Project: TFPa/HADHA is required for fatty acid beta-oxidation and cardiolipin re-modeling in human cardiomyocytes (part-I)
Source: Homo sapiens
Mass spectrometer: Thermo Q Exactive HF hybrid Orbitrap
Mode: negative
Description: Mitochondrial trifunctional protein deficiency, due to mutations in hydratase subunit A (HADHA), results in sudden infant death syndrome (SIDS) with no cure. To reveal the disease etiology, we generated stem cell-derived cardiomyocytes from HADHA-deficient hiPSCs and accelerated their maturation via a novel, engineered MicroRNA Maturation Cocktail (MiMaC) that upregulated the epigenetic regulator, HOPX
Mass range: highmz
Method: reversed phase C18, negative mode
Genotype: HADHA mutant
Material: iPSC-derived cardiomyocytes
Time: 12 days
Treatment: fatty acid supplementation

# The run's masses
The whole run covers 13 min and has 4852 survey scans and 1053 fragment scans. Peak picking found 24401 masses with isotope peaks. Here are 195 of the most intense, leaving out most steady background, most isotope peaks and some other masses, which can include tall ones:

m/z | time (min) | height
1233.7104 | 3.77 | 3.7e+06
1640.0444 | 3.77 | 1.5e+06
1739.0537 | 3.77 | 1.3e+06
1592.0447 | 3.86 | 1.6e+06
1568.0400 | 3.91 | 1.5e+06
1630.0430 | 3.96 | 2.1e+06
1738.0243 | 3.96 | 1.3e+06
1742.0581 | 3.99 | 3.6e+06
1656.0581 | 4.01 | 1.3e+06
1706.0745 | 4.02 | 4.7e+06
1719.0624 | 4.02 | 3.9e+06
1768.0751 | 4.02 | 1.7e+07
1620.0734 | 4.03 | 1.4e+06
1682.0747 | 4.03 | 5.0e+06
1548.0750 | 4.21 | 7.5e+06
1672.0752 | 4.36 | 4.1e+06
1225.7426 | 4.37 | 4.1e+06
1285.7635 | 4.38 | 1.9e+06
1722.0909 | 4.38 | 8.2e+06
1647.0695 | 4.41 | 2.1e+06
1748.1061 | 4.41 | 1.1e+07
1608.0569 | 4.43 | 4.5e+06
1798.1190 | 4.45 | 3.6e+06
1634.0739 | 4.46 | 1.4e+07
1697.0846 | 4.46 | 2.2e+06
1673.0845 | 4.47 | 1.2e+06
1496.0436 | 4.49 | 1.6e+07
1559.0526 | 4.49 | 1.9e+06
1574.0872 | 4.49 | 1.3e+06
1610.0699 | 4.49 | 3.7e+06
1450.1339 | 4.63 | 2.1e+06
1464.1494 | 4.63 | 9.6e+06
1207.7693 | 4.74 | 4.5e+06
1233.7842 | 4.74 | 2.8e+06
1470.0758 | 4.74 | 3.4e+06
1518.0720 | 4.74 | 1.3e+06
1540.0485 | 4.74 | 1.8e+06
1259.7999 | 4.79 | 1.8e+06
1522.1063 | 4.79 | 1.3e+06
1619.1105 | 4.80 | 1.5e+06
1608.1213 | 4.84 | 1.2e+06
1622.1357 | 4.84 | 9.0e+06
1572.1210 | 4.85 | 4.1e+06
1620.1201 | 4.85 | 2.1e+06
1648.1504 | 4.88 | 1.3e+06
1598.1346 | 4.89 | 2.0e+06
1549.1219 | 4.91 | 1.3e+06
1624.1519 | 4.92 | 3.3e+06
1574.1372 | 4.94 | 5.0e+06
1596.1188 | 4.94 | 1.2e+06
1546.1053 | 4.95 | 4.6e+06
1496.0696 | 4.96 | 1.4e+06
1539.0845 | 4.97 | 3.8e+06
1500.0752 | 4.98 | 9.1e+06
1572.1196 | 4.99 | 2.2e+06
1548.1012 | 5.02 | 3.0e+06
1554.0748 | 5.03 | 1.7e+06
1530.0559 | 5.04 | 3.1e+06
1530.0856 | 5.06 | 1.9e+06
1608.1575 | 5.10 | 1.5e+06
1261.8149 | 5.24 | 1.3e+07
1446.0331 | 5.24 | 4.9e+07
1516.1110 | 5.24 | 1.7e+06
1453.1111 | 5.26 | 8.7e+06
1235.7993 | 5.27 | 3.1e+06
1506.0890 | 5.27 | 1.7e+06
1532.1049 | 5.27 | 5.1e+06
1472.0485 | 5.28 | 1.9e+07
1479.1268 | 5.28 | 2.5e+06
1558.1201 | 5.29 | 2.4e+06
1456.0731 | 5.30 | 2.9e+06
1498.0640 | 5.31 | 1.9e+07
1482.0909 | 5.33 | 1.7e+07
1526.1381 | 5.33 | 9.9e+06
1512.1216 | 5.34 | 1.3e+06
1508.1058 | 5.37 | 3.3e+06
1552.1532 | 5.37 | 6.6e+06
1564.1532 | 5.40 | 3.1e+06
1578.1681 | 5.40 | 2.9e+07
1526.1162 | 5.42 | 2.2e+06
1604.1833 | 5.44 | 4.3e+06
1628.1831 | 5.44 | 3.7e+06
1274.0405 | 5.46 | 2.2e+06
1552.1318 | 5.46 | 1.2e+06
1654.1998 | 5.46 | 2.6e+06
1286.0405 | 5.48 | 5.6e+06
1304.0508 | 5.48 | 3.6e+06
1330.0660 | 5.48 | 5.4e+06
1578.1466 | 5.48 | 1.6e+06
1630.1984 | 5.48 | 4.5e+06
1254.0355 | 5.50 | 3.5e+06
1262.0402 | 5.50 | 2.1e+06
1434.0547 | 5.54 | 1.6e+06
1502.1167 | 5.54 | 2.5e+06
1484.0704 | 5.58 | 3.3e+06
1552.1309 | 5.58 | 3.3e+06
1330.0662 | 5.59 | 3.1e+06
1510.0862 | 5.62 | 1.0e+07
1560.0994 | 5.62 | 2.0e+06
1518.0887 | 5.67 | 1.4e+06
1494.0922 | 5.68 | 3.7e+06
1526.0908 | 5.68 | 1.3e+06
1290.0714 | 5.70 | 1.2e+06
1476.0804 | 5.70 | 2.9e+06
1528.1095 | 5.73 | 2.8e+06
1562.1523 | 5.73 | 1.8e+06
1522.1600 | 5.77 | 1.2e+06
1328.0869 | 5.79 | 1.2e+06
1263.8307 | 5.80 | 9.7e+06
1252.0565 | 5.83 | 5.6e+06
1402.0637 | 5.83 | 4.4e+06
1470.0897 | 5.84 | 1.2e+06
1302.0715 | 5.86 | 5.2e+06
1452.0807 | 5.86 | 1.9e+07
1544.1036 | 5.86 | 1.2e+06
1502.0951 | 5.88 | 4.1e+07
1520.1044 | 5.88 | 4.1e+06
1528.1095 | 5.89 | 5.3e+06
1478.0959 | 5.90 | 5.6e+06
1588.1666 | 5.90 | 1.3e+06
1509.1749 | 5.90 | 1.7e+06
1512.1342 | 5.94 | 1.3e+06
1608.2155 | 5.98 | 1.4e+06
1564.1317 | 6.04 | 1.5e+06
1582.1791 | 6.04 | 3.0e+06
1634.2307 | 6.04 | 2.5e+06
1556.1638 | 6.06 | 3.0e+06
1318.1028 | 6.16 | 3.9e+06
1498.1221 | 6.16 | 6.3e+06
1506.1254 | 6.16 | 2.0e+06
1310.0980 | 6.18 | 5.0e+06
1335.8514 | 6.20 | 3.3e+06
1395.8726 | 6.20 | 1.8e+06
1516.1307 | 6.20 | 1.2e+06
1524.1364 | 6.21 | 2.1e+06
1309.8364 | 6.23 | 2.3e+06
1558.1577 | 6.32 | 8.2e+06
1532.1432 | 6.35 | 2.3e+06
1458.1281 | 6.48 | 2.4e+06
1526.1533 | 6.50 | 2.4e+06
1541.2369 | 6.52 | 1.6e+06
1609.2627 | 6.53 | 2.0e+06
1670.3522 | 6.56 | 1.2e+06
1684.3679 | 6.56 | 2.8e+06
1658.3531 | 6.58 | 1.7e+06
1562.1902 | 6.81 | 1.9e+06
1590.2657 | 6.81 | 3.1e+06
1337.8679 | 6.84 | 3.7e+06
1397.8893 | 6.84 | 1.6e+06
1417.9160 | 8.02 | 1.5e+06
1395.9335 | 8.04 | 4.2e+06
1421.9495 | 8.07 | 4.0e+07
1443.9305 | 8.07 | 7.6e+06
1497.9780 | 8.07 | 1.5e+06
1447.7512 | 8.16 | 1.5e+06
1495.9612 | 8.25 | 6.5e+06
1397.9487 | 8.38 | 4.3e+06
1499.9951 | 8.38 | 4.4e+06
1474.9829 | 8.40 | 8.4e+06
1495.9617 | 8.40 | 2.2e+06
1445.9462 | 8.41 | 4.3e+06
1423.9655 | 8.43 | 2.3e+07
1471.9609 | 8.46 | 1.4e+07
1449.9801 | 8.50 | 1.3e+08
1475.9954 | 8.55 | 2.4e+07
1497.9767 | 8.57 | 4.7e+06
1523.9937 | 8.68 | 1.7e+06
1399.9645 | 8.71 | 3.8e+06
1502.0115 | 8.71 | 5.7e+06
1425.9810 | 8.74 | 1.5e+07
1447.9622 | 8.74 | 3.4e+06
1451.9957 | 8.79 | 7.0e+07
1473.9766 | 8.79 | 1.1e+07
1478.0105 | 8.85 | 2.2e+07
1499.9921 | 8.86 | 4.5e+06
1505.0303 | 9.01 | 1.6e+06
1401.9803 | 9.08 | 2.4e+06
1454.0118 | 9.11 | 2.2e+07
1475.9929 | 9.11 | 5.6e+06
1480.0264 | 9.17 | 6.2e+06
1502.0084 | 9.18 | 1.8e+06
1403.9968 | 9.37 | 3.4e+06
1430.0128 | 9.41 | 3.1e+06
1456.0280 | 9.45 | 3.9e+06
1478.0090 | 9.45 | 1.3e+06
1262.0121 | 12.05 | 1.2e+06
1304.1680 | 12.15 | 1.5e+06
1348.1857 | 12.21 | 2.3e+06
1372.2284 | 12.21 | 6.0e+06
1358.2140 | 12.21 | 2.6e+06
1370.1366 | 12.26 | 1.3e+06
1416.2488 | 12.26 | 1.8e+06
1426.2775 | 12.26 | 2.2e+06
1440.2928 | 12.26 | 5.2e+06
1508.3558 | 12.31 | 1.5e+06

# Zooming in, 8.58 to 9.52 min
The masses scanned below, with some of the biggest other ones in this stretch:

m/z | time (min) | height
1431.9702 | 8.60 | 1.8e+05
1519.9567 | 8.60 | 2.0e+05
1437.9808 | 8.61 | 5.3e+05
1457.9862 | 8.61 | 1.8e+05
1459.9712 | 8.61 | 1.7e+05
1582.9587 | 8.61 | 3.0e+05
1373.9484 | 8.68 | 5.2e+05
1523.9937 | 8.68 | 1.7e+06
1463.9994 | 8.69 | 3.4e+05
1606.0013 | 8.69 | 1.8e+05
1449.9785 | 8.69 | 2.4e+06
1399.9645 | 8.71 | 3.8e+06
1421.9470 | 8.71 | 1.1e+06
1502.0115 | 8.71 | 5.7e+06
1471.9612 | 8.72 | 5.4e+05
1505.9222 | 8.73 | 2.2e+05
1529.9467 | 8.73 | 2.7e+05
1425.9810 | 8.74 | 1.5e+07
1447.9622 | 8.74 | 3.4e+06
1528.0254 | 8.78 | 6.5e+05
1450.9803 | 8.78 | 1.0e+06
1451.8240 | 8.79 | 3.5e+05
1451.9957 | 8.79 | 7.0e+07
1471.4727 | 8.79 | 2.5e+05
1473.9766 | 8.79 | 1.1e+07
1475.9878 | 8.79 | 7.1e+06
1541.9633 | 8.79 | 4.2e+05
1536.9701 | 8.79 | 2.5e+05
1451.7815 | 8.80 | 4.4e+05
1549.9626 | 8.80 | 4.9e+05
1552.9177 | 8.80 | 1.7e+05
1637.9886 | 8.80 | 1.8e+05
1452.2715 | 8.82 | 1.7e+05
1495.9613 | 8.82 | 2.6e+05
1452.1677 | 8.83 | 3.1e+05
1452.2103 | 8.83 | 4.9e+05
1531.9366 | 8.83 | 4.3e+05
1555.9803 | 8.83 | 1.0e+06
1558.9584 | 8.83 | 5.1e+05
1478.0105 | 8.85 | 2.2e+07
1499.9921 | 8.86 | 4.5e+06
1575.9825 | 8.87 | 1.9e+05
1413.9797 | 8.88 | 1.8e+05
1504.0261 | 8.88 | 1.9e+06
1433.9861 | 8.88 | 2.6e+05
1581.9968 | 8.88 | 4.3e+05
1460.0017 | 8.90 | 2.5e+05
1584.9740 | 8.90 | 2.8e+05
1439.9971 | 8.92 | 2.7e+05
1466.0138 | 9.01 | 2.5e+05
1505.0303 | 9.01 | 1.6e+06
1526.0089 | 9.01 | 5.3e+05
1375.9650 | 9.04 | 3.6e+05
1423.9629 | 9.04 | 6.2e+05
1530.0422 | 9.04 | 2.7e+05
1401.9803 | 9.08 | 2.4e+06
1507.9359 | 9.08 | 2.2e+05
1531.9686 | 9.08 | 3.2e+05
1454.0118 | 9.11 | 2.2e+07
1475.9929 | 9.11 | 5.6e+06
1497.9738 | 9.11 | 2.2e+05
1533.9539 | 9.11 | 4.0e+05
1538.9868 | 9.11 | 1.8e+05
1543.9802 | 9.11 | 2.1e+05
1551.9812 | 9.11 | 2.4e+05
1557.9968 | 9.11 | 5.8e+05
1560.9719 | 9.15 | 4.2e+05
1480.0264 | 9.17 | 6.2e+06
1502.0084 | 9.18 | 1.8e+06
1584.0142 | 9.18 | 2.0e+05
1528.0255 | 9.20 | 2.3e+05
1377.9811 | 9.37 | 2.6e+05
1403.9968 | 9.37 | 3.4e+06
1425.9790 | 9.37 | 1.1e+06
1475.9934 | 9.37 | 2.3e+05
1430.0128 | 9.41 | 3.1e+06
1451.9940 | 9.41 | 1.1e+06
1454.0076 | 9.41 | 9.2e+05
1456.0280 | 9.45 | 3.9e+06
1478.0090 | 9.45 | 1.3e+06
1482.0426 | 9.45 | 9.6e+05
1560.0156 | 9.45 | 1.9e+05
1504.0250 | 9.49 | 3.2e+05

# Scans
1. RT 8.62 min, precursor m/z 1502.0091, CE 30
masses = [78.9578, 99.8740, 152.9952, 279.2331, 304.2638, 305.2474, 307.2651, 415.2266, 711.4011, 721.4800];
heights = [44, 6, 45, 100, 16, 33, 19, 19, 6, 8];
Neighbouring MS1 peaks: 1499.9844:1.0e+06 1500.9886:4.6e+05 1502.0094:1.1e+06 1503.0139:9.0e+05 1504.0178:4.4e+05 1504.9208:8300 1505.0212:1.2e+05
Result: Tentative composition C85H145O17P2-. What was isolated is the M+2 isotope of that ion. Estimated probability 0.52.

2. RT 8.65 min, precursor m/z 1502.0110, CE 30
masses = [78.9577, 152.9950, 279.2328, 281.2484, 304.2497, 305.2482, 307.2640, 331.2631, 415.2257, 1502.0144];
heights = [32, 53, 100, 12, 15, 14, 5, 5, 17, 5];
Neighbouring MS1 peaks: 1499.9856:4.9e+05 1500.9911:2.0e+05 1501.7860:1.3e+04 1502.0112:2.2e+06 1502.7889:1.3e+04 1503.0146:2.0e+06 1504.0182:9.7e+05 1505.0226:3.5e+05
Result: Tentative composition C85H147O17P2-. Estimated probability 0.55.
Peaks: 152.9950 C3H6O5P-; 279.2328 C18H31O2-; 281.2484 C18H33O2-; 305.2482 C20H33O2-; 307.2640 C20H35O2-; 331.2631 C22H35O2-; 415.2257 C21H36O6P-; 1502.0144 C85H147O17P2- (precursor)

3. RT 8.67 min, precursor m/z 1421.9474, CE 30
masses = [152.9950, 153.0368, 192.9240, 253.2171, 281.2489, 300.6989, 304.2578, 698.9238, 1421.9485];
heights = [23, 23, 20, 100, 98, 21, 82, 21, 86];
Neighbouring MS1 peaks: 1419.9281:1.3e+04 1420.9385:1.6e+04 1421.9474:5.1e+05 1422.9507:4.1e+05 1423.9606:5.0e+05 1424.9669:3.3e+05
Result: Tentative composition C77H140NaO17P2-. This ion alone may not settle the call. Estimated probability 0.69.
Peaks: 253.2171 C16H29O2-; 281.2489 C18H33O2-; 1421.9485 C77H140NaO17P2- (precursor)

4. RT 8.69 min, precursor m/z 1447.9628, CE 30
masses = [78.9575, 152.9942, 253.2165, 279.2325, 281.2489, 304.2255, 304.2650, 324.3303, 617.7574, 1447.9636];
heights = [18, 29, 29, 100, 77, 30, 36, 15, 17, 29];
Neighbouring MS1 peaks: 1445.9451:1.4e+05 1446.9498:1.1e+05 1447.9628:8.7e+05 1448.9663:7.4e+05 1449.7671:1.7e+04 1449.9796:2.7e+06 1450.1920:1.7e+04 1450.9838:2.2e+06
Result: Tentative composition C79H142NaO17P2-. This ion alone may not settle the call. Estimated probability 0.78.
Peaks: 152.9942 CH7NaO5P-; 253.2165 C16H29O2-; 279.2325 C18H31O2-; 281.2489 C18H33O2-; 1447.9636 C79H142NaO17P2- (precursor)

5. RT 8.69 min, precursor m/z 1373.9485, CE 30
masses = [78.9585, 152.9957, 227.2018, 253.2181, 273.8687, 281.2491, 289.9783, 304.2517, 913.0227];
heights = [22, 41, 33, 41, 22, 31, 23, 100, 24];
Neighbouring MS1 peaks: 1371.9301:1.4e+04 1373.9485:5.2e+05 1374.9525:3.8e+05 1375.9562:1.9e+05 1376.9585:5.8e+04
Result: Tentative composition C75H139O17P2-. A better scan would help confirm this. Estimated probability 0.73.
Peaks: 78.9585 O3P-; 152.9957 C3H6O5P-; 227.2018 C14H27O2-; 253.2181 C16H29O2-; 281.2491 C18H33O2-

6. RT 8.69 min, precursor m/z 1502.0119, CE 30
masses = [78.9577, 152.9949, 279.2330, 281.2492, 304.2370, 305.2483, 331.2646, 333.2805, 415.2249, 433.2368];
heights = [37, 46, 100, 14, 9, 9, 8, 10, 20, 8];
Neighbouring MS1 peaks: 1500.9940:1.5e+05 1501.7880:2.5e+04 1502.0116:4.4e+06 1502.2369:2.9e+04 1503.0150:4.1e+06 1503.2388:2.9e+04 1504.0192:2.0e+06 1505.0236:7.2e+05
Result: Tentative composition C85H147O17P2-. Estimated probability 0.55.
Peaks: 152.9949 C3H6O5P-; 279.2330 C18H31O2-; 281.2492 C18H33O2-; 305.2483 C20H33O2-; 331.2646 C22H35O2-; 333.2805 C22H37O2-; 415.2249 C21H36O6P-

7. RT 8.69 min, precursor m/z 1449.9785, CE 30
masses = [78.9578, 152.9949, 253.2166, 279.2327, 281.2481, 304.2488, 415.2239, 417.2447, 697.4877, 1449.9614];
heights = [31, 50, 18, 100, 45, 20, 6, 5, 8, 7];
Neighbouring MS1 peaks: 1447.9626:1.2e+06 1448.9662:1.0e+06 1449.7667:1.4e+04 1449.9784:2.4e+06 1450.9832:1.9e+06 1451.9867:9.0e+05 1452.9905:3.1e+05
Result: Tentative composition C81H143O17P2-. Estimated probability 0.72.
Peaks: 152.9949 C3H6O5P-; 253.2166 C16H29O2-; 279.2327 C18H31O2-; 281.2481 C18H33O2-; 415.2239 C21H36O6P-; 417.2447 C28H33O3-

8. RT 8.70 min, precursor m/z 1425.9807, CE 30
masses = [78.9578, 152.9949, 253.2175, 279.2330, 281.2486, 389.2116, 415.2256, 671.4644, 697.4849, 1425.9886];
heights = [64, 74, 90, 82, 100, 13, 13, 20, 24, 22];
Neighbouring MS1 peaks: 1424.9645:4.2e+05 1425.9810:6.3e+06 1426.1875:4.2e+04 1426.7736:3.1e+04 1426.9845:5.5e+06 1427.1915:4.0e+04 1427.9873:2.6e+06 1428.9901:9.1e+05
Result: Tentative composition C79H143O17P2-. Estimated probability 0.69. Class: Glycerophospholipids.
Peaks: 152.9949 C3H6O5P-; 253.2175 C16H29O2-; 279.2330 C18H31O2-; 281.2486 C18H33O2-; 415.2256 C21H36O6P-; 1425.9886 C79H143O17P2- (precursor)

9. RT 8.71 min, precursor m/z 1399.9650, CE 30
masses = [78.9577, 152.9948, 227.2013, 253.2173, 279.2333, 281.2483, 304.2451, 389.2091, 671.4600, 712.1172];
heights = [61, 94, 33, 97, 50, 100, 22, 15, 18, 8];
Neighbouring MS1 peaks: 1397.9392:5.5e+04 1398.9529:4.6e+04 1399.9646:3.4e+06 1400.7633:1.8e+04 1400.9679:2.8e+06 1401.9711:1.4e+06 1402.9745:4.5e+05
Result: Tentative composition C77H141O17P2-. Estimated probability 0.71.
Peaks: 152.9948 C3H6O5P-; 227.2013 C14H27O2-; 253.2173 C16H29O2-; 279.2333 C18H31O2-; 281.2483 C18H33O2-; 389.2091 C19H34O6P-

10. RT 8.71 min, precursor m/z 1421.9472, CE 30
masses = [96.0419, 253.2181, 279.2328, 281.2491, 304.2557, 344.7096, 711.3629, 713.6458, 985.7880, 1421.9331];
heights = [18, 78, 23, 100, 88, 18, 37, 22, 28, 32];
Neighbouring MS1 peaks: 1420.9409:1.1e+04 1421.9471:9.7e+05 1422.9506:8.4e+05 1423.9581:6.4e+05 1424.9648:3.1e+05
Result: Tentative composition C77H140NaO17P2-. This ion alone may not settle the call. Estimated probability 0.69.
Peaks: 253.2181 C16H29O2-; 279.2328 C18H31O2-; 281.2491 C18H33O2-; 1421.9331 C77H140NaO17P2- (precursor)

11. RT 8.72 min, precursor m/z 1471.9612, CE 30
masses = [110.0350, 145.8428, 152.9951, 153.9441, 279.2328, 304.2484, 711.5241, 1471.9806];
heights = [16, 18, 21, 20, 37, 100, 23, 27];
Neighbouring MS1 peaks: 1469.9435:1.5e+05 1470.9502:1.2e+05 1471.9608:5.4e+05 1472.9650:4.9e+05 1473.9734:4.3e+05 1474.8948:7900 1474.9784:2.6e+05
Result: Tentative composition C83H141O17P2-. A better scan would help confirm this.

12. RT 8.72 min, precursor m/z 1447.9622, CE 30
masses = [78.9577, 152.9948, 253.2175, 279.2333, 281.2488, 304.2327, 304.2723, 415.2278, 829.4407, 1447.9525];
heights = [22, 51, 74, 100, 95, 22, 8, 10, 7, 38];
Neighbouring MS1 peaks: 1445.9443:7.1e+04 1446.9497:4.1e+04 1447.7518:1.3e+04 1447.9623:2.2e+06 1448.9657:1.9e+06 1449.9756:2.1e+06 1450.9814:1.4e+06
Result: Tentative composition C79H142NaO17P2-. This ion alone may not settle the call. Estimated probability 0.78.
Peaks: 253.2175 C16H29O2-; 279.2333 C18H31O2-; 281.2488 C18H33O2-; 415.2278 C28H31O3-; 1447.9525 C79H142NaO17P2- (precursor)

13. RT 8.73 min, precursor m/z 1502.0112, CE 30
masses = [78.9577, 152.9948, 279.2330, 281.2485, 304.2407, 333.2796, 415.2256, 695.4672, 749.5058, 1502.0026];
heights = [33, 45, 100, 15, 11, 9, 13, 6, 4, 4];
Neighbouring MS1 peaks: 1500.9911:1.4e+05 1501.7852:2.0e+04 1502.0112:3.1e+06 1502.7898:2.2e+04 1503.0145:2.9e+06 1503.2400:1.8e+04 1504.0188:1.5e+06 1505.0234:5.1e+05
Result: Tentative composition C85H147O17P2-. Estimated probability 0.55.
Peaks: 152.9948 C3H6O5P-; 279.2330 C18H31O2-; 281.2485 C18H33O2-; 304.2407 C20H32O2-•; 333.2796 C22H37O2-; 415.2256 C21H36O6P-; 1502.0026 C85H147O17P2- (precursor)

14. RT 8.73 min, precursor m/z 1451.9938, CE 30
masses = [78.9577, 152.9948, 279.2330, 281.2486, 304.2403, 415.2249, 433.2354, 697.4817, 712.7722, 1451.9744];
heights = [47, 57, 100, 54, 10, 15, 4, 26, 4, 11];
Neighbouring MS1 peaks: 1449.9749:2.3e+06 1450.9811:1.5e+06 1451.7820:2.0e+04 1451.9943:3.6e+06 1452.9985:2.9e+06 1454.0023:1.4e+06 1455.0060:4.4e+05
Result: Tentative composition C81H145O17P2-. Estimated probability 0.66.
Peaks: 279.2330 C18H31O2-; 281.2486 C18H33O2-; 304.2403 C20H32O2-•; 415.2249 C21H36O6P-

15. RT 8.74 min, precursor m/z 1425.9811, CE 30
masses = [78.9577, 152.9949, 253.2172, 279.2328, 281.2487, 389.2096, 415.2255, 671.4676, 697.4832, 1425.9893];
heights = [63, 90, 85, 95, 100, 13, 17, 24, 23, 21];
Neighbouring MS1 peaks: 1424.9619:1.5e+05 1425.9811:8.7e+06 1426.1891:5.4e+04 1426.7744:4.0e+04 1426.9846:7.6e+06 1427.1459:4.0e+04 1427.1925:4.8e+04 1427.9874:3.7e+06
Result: Tentative composition C79H143O17P2-. Estimated probability 0.69. Class: Glycerophospholipids.
Peaks: 152.9949 C3H6O5P-; 253.2172 C16H29O2-; 279.2328 C18H31O2-; 281.2487 C18H33O2-; 389.2096 C19H34O6P-; 415.2255 C21H36O6P-; 1425.9893 C79H143O17P2- (precursor)

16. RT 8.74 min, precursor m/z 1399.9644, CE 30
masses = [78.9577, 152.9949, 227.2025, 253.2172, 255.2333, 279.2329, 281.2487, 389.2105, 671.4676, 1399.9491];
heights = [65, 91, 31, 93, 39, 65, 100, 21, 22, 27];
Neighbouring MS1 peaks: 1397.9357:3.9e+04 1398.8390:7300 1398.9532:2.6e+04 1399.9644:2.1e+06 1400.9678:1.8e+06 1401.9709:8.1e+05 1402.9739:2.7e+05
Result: Tentative composition C77H141O17P2-. Estimated probability 0.71.
Peaks: 152.9949 C3H6O5P-; 227.2025 C14H27O2-; 253.2172 C16H29O2-; 255.2333 C16H31O2-; 279.2329 C18H31O2-; 281.2487 C18H33O2-; 1399.9491 C77H141O17P2- (precursor)

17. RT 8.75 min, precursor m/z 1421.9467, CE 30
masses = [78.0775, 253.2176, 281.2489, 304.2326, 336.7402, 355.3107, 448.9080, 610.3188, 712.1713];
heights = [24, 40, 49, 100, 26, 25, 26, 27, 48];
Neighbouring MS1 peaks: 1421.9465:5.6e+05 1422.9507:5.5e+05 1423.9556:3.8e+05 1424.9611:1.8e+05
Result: Tentative composition C77H140NaO17P2-. This ion alone may not settle the call. Estimated probability 0.69.
Peaks: 253.2176 C16H29O2-; 281.2489 C18H33O2-

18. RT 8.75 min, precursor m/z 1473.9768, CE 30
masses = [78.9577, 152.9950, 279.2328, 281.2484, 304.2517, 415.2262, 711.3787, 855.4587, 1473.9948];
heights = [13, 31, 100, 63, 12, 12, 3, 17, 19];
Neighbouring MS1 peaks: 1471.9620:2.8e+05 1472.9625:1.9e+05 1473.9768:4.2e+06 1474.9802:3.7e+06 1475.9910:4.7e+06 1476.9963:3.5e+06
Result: Tentative composition C83H143O17P2-. Estimated probability 0.64.
Peaks: 152.9950 C3H6O5P-; 279.2328 C18H31O2-; 281.2484 C18H33O2-; 1473.9948 C83H143O17P2- (precursor)

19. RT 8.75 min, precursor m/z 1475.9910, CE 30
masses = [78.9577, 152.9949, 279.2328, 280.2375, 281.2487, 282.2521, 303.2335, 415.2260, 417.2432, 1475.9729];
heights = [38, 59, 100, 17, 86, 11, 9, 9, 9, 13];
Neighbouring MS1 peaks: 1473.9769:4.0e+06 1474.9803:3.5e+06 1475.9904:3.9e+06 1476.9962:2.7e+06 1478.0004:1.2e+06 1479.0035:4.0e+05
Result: Tentatively the lipid CL 74:8 (C83H146O17P2, [M-H]-). A better scan would help confirm this. Estimated probability 0.69.
Peaks: 152.9949 C3H6O5P-; 279.2328 C18H31O2-; 281.2487 C18H33O2-; 303.2335 C20H31O2-; 417.2432 C28H33O3-

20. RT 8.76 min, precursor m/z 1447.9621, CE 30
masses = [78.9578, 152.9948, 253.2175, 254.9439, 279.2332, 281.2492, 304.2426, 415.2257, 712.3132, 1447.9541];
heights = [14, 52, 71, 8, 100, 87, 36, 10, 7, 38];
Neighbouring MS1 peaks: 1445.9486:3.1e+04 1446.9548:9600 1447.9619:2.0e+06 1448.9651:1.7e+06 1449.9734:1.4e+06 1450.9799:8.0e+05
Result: Tentative composition C79H142NaO17P2-. This ion alone may not settle the call. Estimated probability 0.78.
Peaks: 253.2175 C16H29O2-; 254.9439 C3H6NaO8P2-; 279.2332 C18H31O2-; 281.2492 C18H33O2-; 1447.9541 C79H142NaO17P2- (precursor)

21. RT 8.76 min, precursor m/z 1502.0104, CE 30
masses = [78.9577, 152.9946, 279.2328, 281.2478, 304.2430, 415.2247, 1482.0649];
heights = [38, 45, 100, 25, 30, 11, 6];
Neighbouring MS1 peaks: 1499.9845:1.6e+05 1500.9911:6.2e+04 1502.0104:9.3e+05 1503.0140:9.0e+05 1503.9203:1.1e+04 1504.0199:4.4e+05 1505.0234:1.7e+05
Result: Tentative composition C85H147O17P2-. Estimated probability 0.55.
Peaks: 279.2328 C18H31O2-; 281.2478 C18H33O2-; 415.2247 C21H36O6P-

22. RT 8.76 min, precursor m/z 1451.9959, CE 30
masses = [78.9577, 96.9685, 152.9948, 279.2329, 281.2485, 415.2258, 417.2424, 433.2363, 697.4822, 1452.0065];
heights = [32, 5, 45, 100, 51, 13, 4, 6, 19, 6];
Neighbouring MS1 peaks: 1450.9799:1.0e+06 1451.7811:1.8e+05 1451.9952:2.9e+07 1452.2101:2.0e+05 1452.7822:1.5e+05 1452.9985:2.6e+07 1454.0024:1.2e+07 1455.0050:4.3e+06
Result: Tentative composition C81H143O17P2-. What was isolated is the M+2 isotope of that ion. Estimated probability 0.68.

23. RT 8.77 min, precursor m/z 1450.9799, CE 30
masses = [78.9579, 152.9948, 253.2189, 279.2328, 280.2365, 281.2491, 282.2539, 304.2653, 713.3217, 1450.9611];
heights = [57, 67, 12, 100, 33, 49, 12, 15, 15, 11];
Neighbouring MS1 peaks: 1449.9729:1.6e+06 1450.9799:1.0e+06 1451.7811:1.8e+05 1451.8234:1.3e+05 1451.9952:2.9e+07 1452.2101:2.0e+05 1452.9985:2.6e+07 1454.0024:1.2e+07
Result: Tentative composition C81H143O17P2-. What was isolated is the M+1 isotope of that ion. Estimated probability 0.70.

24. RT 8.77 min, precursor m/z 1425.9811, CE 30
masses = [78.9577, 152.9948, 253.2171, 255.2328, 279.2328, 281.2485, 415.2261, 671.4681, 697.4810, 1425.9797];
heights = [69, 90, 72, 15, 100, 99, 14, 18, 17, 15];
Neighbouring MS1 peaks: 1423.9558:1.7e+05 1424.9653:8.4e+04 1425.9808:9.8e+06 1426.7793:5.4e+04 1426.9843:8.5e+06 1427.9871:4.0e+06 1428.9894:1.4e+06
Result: Tentative composition C79H143O17P2-. Estimated probability 0.69. Class: Glycerophospholipids.
Peaks: 152.9948 C3H6O5P-; 253.2171 C16H29O2-; 255.2328 C16H31O2-; 279.2328 C18H31O2-; 281.2485 C18H33O2-; 1425.9797 C79H143O17P2- (precursor)

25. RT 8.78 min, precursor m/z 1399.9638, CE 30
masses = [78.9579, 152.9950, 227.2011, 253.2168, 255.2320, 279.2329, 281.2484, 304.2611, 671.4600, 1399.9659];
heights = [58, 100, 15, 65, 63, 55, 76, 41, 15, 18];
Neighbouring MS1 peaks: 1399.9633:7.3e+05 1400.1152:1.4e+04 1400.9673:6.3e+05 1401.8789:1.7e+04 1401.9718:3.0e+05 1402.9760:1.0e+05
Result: Tentative composition C77H141O17P2-. Estimated probability 0.71.
Peaks: 152.9950 C3H6O5P-; 227.2011 C14H27O2-; 253.2168 C16H29O2-; 255.2320 C16H31O2-; 279.2329 C18H31O2-; 281.2484 C18H33O2-; 1399.9659 C77H141O17P2- (precursor)

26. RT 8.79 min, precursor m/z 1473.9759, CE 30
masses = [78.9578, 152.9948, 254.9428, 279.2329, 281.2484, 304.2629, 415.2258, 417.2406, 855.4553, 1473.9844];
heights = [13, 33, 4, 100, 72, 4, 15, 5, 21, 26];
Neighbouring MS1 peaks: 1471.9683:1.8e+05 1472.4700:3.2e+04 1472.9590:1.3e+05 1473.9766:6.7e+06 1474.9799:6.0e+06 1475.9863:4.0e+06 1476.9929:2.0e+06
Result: Tentative composition C83H143O17P2-. Estimated probability 0.64.
Peaks: 279.2329 C18H31O2-; 281.2484 C18H33O2-; 417.2406 C21H38O6P-; 1473.9844 C83H143O17P2- (precursor)

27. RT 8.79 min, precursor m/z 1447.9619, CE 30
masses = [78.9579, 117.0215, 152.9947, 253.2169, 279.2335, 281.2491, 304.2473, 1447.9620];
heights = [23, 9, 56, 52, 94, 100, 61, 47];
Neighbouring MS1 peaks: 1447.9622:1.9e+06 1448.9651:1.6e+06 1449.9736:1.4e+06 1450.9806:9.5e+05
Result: Tentative composition C79H142NaO17P2-. This ion alone may not settle the call. Estimated probability 0.78.
Peaks: 253.2169 C16H29O2-; 279.2335 C18H31O2-; 281.2491 C18H33O2-; 1447.9620 C79H142NaO17P2- (precursor)

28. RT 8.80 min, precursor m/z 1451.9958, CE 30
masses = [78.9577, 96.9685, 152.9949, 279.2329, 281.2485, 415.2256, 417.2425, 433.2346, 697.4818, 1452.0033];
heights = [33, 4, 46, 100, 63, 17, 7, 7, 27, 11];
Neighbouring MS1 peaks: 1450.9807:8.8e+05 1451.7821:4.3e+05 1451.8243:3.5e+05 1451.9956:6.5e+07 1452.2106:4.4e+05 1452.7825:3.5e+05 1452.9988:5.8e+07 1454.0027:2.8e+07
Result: Tentative composition C81H145O17P2-. Estimated probability 0.66.
Peaks: 152.9949 C3H6O5P-; 279.2329 C18H31O2-; 281.2485 C18H33O2-; 415.2256 C21H36O6P-; 433.2346 C21H38O7P-; 1452.0033 C81H145O17P2- (precursor)

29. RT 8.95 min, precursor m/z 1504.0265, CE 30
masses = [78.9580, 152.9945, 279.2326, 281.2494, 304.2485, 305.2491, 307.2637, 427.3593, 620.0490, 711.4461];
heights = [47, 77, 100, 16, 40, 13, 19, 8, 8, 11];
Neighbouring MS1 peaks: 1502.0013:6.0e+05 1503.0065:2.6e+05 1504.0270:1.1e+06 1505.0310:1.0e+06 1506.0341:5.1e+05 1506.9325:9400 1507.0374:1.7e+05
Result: Tentative composition C85H149O17P2-.

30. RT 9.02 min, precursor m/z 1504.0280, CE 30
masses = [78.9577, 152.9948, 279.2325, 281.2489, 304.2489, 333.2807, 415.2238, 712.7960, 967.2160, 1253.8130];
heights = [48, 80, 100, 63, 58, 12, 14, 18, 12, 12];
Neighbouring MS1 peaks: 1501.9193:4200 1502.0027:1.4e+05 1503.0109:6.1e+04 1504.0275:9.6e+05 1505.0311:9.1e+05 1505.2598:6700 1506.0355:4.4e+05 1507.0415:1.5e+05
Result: Tentative composition C85H149O17P2-.

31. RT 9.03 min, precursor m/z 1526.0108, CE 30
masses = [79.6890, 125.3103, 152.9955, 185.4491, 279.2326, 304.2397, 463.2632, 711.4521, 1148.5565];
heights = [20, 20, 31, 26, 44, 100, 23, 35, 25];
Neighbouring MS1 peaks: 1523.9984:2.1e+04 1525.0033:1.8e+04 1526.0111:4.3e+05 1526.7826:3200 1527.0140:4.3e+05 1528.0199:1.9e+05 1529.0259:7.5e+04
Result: Tentative composition C87H147O17P2-. Estimated probability 0.55.
Peaks: 152.9955 C3H6O5P-; 279.2326 C18H31O2-; 304.2397 C20H32O2-•

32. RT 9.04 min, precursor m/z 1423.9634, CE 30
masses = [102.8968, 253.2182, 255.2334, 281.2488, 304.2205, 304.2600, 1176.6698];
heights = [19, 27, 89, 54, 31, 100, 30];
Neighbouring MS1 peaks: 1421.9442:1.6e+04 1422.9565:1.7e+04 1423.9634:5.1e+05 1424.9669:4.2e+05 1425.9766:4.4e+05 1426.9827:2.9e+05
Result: Tentative composition C79H141O17P2-. Estimated probability 0.55.
Peaks: 253.2182 C16H29O2-; 255.2334 C16H31O2-; 281.2488 C18H33O2-; 304.2205 C23H28-•

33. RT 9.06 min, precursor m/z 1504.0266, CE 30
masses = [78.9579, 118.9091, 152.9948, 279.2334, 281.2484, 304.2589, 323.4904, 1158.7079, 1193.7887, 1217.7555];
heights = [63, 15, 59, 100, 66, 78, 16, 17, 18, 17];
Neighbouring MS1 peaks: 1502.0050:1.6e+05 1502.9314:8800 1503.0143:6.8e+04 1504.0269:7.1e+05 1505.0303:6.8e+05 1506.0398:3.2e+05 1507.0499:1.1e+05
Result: Tentative composition C85H149O17P2-. Estimated probability 0.62.
Peaks: 152.9948 C3H6O5P-; 279.2334 C18H31O2-; 281.2484 C18H33O2-; 1158.7079 C61H108O16P2-•; 1217.7555 C64H115O17P2-

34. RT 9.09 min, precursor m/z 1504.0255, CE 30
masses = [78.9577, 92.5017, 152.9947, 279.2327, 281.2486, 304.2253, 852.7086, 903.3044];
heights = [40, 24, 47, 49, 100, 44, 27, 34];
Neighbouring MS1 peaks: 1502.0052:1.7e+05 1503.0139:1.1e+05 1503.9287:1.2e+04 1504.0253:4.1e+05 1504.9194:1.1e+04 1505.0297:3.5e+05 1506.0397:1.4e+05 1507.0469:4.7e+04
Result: Tentative composition C85H149O17P2-. Estimated probability 0.62.
Peaks: 279.2327 C18H31O2-; 281.2486 C18H33O2-

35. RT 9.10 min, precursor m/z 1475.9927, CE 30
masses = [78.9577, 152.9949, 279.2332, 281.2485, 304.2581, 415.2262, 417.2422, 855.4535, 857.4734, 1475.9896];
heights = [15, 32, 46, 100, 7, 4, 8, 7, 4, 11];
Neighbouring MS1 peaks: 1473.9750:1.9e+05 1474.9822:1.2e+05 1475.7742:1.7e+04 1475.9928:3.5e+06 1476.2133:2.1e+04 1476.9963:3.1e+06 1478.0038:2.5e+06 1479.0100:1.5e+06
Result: Tentative composition C83H145O17P2-. Estimated probability 0.64.
Peaks: 152.9949 C3H6O5P-; 279.2332 C18H31O2-; 281.2485 C18H33O2-; 1475.9896 C83H145O17P2- (precursor)

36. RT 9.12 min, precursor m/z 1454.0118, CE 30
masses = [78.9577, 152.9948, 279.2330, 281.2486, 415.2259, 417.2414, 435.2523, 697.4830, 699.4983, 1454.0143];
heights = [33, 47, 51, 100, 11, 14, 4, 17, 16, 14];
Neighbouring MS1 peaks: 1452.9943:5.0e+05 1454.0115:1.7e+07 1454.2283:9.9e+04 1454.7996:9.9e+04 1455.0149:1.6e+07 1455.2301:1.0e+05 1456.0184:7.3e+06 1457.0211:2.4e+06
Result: Likely formula C81H148O17P2 ([M-H]-, ion C81H147O17P2-). Estimated probability 0.72. Class: Glycerophospholipids. A better scan would help confirm this.
Peaks: 152.9948 C3H6O5P-; 279.2330 C18H31O2-; 281.2486 C18H33O2-; 1454.0143 C81H147O17P2- (precursor)

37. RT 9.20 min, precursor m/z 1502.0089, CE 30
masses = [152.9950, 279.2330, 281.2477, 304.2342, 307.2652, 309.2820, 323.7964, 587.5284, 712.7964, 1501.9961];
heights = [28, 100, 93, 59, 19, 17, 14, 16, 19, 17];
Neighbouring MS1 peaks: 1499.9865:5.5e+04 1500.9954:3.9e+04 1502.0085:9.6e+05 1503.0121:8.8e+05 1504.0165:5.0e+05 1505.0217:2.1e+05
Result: Tentative composition C85H147O17P2-. Estimated probability 0.55.
Peaks: 152.9950 C3H6O5P-; 279.2330 C18H31O2-; 281.2477 C18H33O2-; 307.2652 C20H35O2-; 1501.9961 C85H147O17P2- (precursor)

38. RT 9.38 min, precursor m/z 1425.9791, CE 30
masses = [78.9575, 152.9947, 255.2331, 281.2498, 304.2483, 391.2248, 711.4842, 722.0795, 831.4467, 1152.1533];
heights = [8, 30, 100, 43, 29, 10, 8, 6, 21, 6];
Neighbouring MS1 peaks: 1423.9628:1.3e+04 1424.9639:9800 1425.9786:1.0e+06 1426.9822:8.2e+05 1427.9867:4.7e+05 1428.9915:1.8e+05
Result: Tentatively the lipid CL 70:5 (C79H144O17P2, [M-H]-). A better scan would help confirm this. Estimated probability 0.69.
Peaks: 255.2331 C16H31O2-; 281.2498 C18H33O2-; 391.2248 C19H36O6P-

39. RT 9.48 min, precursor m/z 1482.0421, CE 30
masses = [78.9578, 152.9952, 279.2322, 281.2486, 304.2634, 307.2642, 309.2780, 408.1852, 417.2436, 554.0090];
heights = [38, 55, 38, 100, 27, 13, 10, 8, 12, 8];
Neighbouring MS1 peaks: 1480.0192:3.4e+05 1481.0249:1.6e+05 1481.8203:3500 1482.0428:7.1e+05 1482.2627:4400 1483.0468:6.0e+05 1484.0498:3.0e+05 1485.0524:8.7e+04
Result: Tentative composition C83H151O17P2-. Estimated probability 0.62.
Peaks: 152.9952 C3H6O5P-; 279.2322 C18H31O2-; 281.2486 C18H33O2-; 307.2642 C20H35O2-; 417.2436 C28H33O3-

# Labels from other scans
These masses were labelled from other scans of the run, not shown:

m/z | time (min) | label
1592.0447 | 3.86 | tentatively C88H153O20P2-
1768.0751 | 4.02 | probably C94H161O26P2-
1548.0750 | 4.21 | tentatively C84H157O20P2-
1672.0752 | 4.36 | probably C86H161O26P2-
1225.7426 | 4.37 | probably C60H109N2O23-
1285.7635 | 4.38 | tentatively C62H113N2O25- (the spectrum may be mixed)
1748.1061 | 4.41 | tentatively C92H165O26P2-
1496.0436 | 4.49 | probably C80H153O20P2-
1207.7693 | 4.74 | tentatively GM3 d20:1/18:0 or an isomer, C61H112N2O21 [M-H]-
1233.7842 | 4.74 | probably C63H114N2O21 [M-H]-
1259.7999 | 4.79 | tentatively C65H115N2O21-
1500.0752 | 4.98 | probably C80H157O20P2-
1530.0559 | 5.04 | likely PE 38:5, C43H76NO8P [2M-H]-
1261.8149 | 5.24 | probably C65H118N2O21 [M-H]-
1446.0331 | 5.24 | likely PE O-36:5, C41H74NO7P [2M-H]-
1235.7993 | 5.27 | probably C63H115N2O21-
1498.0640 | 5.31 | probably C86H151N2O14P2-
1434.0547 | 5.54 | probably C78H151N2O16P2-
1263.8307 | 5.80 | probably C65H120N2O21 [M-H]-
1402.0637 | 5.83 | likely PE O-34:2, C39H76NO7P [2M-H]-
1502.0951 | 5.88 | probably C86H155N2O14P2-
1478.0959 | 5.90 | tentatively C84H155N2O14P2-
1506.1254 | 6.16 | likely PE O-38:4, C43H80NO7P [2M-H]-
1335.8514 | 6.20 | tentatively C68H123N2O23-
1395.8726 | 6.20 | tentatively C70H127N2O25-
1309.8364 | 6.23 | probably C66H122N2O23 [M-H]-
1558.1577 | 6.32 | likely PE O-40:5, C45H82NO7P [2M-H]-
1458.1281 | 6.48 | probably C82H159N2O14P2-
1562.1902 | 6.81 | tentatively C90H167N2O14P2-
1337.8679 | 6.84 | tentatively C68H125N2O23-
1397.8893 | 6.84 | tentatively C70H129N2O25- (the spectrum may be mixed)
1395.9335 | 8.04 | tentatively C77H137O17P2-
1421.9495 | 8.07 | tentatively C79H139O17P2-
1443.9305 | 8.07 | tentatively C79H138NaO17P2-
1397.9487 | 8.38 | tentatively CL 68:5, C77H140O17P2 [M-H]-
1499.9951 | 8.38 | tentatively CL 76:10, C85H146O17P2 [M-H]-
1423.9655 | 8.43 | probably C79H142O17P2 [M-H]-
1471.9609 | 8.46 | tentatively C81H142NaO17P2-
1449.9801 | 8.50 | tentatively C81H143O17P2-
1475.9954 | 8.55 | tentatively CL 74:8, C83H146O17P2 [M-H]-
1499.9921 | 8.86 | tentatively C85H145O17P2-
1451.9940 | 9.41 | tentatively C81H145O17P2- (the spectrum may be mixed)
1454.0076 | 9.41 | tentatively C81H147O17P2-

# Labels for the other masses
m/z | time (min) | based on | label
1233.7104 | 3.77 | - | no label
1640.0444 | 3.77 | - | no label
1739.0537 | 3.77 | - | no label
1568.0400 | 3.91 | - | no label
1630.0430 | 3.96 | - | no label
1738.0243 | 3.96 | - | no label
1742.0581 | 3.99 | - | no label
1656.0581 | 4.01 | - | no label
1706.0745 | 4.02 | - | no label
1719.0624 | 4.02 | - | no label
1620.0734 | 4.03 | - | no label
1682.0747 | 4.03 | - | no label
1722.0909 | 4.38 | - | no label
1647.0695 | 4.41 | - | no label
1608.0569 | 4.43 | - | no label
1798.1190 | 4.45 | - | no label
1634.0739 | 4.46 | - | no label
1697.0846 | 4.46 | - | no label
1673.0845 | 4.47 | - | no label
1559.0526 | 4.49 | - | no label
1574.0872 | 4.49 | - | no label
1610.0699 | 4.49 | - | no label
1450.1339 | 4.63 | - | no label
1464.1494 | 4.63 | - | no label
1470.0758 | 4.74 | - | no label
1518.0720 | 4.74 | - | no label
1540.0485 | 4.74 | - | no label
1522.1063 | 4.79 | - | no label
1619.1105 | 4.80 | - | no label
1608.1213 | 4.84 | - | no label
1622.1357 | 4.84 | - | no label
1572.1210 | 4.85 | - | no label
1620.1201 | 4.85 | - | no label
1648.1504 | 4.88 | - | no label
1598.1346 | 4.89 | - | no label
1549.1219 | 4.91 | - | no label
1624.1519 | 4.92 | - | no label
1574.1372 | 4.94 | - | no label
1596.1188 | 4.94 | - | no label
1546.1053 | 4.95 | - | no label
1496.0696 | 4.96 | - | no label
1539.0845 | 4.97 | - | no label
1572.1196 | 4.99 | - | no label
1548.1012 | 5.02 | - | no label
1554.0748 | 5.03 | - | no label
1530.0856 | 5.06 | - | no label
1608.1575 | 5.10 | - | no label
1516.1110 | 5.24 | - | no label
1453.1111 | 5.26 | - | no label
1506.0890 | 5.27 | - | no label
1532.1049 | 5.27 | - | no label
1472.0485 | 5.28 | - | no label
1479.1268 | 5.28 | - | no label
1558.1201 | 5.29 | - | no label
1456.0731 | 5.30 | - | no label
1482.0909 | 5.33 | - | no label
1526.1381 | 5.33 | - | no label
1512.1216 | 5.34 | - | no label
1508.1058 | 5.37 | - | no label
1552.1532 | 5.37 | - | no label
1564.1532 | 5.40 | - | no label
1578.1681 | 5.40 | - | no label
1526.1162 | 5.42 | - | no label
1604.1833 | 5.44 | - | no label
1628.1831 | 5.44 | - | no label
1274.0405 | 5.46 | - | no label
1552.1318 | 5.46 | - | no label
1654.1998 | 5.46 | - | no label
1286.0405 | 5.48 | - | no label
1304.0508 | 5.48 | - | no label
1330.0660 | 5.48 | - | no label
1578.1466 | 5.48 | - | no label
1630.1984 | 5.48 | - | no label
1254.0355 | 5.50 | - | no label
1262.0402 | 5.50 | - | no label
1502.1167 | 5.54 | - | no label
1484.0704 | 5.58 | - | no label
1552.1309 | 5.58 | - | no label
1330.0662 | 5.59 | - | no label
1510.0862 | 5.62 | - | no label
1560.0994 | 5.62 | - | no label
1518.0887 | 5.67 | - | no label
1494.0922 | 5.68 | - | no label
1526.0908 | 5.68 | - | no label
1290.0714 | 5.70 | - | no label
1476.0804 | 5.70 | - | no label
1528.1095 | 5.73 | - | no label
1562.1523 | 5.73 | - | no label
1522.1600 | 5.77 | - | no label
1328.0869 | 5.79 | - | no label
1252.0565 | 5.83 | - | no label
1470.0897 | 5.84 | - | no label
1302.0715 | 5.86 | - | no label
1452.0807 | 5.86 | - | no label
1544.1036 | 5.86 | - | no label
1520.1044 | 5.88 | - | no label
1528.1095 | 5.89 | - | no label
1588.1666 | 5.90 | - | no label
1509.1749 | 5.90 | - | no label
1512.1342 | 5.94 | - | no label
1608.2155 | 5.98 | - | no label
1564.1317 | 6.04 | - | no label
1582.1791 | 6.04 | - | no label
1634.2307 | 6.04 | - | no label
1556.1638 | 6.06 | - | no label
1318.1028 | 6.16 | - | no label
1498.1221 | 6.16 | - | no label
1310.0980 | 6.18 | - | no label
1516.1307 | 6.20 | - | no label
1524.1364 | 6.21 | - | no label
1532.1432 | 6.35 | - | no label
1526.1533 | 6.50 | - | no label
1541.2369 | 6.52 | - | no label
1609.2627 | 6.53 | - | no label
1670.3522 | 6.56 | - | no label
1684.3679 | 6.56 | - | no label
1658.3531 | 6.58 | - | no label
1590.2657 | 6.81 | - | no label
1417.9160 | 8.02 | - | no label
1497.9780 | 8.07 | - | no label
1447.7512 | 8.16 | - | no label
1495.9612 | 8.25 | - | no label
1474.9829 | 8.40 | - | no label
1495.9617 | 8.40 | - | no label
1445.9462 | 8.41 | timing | probably [M+Na-2H]- of the molecule that gives 1423.9655 (C79H142O17P2)
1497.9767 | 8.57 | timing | probably [M+Na-2H]- of the molecule that gives 1475.9954 (tentatively CL 74:8)
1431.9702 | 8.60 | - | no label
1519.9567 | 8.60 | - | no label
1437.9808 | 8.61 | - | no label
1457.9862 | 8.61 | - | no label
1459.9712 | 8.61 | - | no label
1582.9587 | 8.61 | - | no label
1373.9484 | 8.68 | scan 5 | tentatively C75H139O17P2-
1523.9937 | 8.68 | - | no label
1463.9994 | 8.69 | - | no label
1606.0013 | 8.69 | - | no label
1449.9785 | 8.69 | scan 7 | tentatively C81H143O17P2-
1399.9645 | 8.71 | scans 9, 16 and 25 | tentatively C77H141O17P2-
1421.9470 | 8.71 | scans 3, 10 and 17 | tentatively C77H140NaO17P2-
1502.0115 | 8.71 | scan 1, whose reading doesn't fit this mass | no label
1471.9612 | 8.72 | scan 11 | tentatively C83H141O17P2-
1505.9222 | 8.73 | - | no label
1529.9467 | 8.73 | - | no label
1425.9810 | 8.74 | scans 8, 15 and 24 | tentatively C79H143O17P2-
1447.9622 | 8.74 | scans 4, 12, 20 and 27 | tentatively C79H142NaO17P2-
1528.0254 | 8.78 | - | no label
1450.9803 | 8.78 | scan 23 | perhaps an isotope peak of C81H143O17P2-
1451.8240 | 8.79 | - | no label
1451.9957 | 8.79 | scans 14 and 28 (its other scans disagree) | tentatively C81H145O17P2-
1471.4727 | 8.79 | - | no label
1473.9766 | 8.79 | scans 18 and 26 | tentatively C83H143O17P2-, which with 1536.9701 and 1541.9633 fits [M-H]- of C83H144O17P2
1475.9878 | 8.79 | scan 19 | tentatively CL 74:8, C83H146O17P2 [M-H]-
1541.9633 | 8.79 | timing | probably [M-H+HCOONa]- of the molecule that gives 1473.9766 (tentatively C83H144O17P2)
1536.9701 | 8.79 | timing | probably [M+NO3]- of the molecule that gives 1473.9766 (tentatively C83H144O17P2)
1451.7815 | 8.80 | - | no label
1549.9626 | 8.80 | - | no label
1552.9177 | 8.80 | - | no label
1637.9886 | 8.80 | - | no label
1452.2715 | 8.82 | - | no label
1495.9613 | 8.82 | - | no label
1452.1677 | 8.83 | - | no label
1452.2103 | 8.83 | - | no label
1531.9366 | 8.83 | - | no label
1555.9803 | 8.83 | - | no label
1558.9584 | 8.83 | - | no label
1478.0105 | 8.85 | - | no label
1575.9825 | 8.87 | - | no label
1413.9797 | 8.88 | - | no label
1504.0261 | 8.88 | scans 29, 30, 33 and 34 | tentatively C85H149O17P2-
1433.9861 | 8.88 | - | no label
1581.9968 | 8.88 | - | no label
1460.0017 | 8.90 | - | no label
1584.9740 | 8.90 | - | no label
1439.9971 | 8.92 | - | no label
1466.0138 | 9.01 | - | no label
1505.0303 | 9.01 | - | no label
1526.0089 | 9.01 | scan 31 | tentatively C87H147O17P2-
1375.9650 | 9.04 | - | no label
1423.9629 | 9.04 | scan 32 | tentatively C79H141O17P2-
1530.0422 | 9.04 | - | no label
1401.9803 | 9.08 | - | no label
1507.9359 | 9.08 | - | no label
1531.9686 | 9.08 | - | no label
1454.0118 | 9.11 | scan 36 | probably C81H148O17P2 [M-H]-
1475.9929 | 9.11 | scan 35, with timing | tentatively C83H145O17P2-, though it may just be [M+Na-2H]- of the molecule that gives 1454.0118 (C81H148O17P2)
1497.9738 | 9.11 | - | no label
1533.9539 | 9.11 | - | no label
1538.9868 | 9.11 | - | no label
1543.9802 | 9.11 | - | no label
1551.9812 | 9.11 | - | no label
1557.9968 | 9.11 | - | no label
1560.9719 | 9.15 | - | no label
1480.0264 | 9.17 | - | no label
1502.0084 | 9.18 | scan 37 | tentatively C85H147O17P2-
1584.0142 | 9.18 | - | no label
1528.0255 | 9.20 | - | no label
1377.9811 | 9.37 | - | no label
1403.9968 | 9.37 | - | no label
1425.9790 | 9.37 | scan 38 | tentatively CL 70:5, C79H144O17P2 [M-H]-
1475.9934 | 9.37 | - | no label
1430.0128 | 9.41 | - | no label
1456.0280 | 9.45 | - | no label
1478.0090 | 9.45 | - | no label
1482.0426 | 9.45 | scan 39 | tentatively C83H151O17P2-
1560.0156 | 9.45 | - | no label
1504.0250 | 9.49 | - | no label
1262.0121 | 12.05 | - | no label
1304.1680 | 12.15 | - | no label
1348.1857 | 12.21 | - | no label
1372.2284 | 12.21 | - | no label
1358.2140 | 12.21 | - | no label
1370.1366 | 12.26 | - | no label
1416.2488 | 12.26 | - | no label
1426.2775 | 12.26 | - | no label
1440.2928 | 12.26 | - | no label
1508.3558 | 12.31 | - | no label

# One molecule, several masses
- At 8.43 min, 2 masses probably come from one molecule, C79H142O17P2: 1423.9655 [M-H]- and 1445.9462 [M+Na-2H]-.
- At 8.55 min, 2 masses probably come from one molecule, tentatively CL 74:8 (C83H146O17P2): 1475.9954 [M-H]- and 1497.9767 [M+Na-2H]-.
- At 8.79 min, 3 masses probably come from one molecule, C83H144O17P2: 1473.9766 [M-H]-, 1536.9701 [M+NO3]- and 1541.9633 [M-H+HCOONa]-.